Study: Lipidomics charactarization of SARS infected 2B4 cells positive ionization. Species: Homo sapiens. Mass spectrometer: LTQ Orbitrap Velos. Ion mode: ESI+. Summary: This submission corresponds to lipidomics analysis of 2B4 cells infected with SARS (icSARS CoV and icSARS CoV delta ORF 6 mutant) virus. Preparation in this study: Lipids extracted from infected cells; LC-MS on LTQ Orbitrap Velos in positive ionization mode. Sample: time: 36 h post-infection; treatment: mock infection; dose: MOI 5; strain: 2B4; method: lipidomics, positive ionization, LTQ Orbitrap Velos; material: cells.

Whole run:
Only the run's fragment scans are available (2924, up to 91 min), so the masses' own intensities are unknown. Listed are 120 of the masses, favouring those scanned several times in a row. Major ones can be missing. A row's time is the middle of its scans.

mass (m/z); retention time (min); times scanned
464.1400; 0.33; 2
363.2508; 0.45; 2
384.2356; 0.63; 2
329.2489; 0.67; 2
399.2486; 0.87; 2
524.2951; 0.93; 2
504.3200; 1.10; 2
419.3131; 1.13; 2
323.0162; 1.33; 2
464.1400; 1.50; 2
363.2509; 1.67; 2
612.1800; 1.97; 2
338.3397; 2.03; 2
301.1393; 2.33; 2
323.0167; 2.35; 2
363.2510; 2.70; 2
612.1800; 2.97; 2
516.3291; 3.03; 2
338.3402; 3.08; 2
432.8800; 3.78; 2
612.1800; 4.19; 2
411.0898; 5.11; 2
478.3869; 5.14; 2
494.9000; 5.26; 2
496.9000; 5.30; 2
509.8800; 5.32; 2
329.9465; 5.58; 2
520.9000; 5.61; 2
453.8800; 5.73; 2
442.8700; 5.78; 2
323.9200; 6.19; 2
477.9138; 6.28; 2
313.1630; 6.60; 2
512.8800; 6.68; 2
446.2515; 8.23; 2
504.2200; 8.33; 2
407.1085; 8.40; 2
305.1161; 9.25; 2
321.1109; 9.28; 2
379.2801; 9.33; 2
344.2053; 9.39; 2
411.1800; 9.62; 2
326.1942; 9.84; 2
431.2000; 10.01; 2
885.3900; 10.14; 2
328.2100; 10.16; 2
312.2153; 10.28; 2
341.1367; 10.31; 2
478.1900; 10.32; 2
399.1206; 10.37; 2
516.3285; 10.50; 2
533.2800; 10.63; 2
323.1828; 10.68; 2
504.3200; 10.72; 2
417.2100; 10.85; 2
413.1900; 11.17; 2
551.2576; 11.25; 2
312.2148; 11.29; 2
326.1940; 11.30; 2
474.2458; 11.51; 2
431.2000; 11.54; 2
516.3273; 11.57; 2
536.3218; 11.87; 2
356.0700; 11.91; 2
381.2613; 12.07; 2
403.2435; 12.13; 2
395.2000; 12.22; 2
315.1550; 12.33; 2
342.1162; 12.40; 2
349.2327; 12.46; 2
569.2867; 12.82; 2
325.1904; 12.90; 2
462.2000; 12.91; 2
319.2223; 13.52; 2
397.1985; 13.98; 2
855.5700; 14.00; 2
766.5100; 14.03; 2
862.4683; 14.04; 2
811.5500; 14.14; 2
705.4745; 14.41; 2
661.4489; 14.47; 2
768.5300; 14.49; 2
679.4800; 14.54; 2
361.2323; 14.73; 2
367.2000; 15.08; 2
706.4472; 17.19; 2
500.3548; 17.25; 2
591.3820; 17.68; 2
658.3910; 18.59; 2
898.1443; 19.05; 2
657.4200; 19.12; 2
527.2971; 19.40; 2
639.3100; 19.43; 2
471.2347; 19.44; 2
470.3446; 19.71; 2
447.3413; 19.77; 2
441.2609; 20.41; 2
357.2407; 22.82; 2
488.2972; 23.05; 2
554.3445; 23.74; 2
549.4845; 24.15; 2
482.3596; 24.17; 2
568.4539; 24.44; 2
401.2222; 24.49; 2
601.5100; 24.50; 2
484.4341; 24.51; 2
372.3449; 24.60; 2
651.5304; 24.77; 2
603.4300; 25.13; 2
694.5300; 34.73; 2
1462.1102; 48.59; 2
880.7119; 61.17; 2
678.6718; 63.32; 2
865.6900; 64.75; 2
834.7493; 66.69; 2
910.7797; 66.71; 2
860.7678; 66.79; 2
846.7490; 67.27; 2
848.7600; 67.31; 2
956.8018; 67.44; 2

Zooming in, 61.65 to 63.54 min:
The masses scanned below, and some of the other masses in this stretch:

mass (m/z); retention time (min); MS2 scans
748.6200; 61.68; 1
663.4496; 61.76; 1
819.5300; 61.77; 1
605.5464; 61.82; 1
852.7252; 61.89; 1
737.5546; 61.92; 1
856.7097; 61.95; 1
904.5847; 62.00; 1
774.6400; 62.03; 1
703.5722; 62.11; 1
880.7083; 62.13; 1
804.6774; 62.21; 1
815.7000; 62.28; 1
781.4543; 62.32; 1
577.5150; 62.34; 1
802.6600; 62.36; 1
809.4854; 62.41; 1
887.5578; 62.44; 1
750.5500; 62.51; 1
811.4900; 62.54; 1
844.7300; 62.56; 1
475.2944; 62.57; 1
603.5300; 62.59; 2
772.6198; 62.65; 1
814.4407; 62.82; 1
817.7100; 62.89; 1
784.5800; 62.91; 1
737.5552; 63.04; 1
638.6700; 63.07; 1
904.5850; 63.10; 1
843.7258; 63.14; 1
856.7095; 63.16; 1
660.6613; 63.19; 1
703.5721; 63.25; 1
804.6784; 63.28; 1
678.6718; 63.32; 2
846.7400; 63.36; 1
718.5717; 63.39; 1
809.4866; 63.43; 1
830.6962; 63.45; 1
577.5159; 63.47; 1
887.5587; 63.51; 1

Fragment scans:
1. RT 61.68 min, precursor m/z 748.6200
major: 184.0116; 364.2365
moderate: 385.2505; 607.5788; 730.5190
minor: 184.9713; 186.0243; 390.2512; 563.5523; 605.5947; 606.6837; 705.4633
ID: Formula candidates: C42H87NO7P+, score 0.22.

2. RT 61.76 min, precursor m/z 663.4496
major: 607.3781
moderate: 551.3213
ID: Ion formula C42H64O4P+; adduct and structure open. A better scan would help confirm this. Much of the strong signal is not assigned to this ion.

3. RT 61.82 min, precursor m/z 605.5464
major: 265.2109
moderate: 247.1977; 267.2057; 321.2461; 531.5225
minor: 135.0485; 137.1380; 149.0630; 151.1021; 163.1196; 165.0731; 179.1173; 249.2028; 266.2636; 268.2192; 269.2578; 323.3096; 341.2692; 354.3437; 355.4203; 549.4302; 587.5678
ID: Best ion formula, uncertain: C39H73O4+. A better scan would help confirm this.

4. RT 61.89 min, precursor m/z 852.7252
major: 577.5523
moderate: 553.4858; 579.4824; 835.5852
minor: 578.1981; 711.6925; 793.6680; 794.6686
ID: Best ion formula, uncertain: C51H98NO8+.

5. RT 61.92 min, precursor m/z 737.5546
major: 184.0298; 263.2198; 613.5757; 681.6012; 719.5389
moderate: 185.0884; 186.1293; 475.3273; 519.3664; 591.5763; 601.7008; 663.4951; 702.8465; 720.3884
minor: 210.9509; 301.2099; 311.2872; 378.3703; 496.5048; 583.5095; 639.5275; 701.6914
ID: Best ion formula, uncertain: C42H78N2O6P+. A better scan would help confirm this.

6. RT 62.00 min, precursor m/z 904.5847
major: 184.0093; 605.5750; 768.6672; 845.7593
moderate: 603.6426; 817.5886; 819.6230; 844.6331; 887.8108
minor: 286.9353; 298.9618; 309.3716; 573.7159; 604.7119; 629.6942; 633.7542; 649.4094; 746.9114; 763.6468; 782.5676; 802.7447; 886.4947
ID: Best ion formula, uncertain: C47H87NO13P+.

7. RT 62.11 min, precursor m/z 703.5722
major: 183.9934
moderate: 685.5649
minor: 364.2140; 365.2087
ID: Formula candidates: C39H80N2O6P+, score 0.74. Top candidate: [M+H]+ of C39H79N2O6P. Neutral losses: H2O to 685.5649.

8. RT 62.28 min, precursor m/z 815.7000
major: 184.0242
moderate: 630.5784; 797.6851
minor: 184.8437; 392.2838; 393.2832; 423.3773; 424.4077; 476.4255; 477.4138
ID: Best ion formula, uncertain: C47H96N2O6P+. A better scan would help confirm this.

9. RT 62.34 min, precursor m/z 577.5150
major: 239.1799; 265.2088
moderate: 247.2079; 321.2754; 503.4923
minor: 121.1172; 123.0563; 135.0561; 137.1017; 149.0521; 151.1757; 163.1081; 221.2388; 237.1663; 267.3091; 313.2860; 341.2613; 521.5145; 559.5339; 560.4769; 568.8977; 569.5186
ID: Best ion formula, uncertain: C37H69O4+.

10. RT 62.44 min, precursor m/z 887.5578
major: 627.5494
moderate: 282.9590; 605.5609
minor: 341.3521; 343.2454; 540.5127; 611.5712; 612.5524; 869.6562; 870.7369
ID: Tentatively the lipid PI 38:4 (C47H83O13P, [M+H]+). A better scan would help confirm this.

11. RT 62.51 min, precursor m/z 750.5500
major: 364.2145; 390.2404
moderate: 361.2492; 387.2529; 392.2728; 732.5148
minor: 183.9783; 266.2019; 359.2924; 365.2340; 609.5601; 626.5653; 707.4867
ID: Formula candidates: C43H76NO9+, score 0.26.

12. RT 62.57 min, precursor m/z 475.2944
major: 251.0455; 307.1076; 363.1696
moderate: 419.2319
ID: C28H44O4P+; most likely C28H43O4P as [M+H]+. No structure assigned. Class: Organic phosphoric acids and derivatives.
Ranked candidates for C28H43O4P [M+H]+:
- 36% bis(2,4-ditert-butylphenyl) hydrogen phosphate, CC(C)(C)c1ccc(OP(=O)(O)Oc2ccc(C(C)(C)C)cc2C(C)(C)C)c(C(C)(C)C)c1
- 64% other

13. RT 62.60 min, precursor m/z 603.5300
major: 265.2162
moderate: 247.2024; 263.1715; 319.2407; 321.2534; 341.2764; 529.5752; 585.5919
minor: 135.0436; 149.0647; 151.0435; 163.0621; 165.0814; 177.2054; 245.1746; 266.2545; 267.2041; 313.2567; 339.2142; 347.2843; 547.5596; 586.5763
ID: Best ion formula, uncertain: C39H71O4+.

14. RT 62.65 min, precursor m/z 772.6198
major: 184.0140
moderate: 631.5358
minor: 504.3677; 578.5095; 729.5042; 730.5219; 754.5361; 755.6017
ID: Tentatively the lipid PC O-36:2 (C44H86NO7P, [M+H]+). A better scan would help confirm this.

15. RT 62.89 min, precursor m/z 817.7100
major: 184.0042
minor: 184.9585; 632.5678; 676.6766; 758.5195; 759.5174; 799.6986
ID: Ion formula C47H98N2O6P+; adduct and structure open. A better scan would help confirm this.

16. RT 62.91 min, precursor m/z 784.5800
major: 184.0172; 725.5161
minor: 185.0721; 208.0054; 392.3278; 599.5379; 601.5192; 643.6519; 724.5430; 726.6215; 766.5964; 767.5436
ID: Best ion formula, uncertain: C44H83NO8P+. A better scan would help confirm this.

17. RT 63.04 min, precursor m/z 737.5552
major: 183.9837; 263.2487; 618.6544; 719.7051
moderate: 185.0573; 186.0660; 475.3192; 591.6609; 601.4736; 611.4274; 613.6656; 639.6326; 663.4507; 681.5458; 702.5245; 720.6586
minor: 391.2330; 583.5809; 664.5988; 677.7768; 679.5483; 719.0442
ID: Best ion formula, uncertain: C42H78N2O6P+. A better scan would help confirm this.

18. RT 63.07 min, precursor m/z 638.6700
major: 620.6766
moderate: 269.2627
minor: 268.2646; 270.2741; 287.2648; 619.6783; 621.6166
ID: Reads as inorganic or metal-containing ion. A better scan would help confirm this.

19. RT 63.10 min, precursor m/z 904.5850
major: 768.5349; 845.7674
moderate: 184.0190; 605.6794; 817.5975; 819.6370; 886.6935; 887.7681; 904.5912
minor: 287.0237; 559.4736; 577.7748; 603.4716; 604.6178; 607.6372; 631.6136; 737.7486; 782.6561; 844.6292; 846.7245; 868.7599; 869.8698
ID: Best ion formula, uncertain: C47H87NO13P+. Much of the strong signal is not assigned to this ion.

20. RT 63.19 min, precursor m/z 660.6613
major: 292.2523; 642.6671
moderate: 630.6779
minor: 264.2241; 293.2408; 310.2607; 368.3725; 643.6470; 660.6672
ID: Ion formula C44H86NO2+; adduct and structure open. A better scan would help confirm this. Much of the strong signal is not assigned to this ion.

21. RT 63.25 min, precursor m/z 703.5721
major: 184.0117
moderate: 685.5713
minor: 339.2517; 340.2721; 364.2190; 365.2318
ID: Formula candidates: C39H80N2O6P+, score 0.16.

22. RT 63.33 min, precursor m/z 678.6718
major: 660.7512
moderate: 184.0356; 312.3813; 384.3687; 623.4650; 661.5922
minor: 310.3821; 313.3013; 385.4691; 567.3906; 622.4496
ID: Ion formula C44H88NO3+; adduct and structure open. A better scan would help confirm this.

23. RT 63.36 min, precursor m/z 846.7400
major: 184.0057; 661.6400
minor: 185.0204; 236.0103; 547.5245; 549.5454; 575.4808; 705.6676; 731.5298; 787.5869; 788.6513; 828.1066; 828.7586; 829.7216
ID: Best ion formula, uncertain: C49H102N2O6P+. The selected precursor is its M+1 isotope peak.

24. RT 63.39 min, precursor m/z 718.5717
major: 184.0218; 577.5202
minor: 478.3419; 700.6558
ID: Best ion formula, uncertain: C40H81NO7P+. A better scan would help confirm this. Much of the strong signal is not assigned to this ion.

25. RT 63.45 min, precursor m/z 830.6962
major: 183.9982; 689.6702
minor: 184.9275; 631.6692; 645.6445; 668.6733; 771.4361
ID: Best ion formula, uncertain: C48H97NO7P+. A better scan would help confirm this. Much of the strong signal is not assigned to this ion.

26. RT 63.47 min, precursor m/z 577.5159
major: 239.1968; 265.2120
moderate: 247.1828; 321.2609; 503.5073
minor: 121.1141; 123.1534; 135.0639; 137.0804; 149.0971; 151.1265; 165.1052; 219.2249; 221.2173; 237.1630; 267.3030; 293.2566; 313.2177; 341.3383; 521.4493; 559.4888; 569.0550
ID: Ion formula C37H69O4+; adduct and structure open. A better scan would help confirm this.

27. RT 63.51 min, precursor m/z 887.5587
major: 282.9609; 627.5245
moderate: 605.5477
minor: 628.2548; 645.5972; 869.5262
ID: C47H84O13P+; most likely C47H83O13P as [M+H]+. No structure assigned. Class: Glycerophospholipids.

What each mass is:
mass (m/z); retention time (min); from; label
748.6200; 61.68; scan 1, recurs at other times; unlabelled (perhaps background, or a peak's tail)
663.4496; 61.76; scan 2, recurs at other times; probably C42H64O4P+ (the spectrum may be mixed) (perhaps background, or a peak's tail)
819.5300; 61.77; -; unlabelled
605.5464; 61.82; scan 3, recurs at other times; tentatively C39H73O4+ (perhaps background, or a peak's tail)
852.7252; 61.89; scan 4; tentatively C51H98NO8+
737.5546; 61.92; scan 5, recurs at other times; tentatively C42H78N2O6P+ (perhaps background, or a peak's tail)
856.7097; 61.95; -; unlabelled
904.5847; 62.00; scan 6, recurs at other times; tentatively C47H87NO13P+ (perhaps background, or a peak's tail)
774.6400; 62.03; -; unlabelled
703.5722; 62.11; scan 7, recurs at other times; unlabelled (perhaps background, or a peak's tail)
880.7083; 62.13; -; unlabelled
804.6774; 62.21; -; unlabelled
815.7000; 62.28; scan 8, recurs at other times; tentatively C47H96N2O6P+ (perhaps background, or a peak's tail)
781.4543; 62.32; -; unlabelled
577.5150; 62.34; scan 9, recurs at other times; tentatively C37H69O4+ (perhaps background, or a peak's tail)
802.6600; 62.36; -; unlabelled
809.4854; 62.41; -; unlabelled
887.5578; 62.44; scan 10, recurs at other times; tentatively PI 38:4, C47H83O13P [M+H]+ (perhaps background, or a peak's tail)
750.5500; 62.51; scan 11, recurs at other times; unlabelled (perhaps background, or a peak's tail)
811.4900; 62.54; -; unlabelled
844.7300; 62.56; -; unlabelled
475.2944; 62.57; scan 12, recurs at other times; probably C28H43O4P [M+H]+ (perhaps background, or a peak's tail)
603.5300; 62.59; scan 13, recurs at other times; tentatively C39H71O4+ (perhaps background, or a peak's tail)
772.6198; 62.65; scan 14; tentatively PC O-36:2, C44H86NO7P [M+H]+
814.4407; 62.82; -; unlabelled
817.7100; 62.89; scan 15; probably C47H98N2O6P+
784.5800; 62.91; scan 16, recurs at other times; tentatively C44H83NO8P+ (perhaps background, or a peak's tail)
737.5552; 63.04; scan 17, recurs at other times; tentatively C42H78N2O6P+ (perhaps background, or a peak's tail)
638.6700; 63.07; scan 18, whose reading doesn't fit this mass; unlabelled
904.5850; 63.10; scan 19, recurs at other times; tentatively C47H87NO13P+ (the spectrum may be mixed) (perhaps background, or a peak's tail)
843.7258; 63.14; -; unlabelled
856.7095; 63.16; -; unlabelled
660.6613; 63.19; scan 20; probably C44H86NO2+ (the spectrum may be mixed)
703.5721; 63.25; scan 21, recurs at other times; unlabelled (perhaps background, or a peak's tail)
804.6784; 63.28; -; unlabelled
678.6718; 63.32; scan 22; probably C44H88NO3+
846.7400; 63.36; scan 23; perhaps an isotope peak of C49H102N2O6P+
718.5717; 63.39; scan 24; tentatively C40H81NO7P+ (the spectrum may be mixed)
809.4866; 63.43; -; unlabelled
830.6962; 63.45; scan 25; tentatively C48H97NO7P+ (the spectrum may be mixed)
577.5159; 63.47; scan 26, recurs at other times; probably C37H69O4+ (perhaps background, or a peak's tail)
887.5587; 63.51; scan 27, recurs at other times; probably C47H83O13P [M+H]+ (perhaps background, or a peak's tail)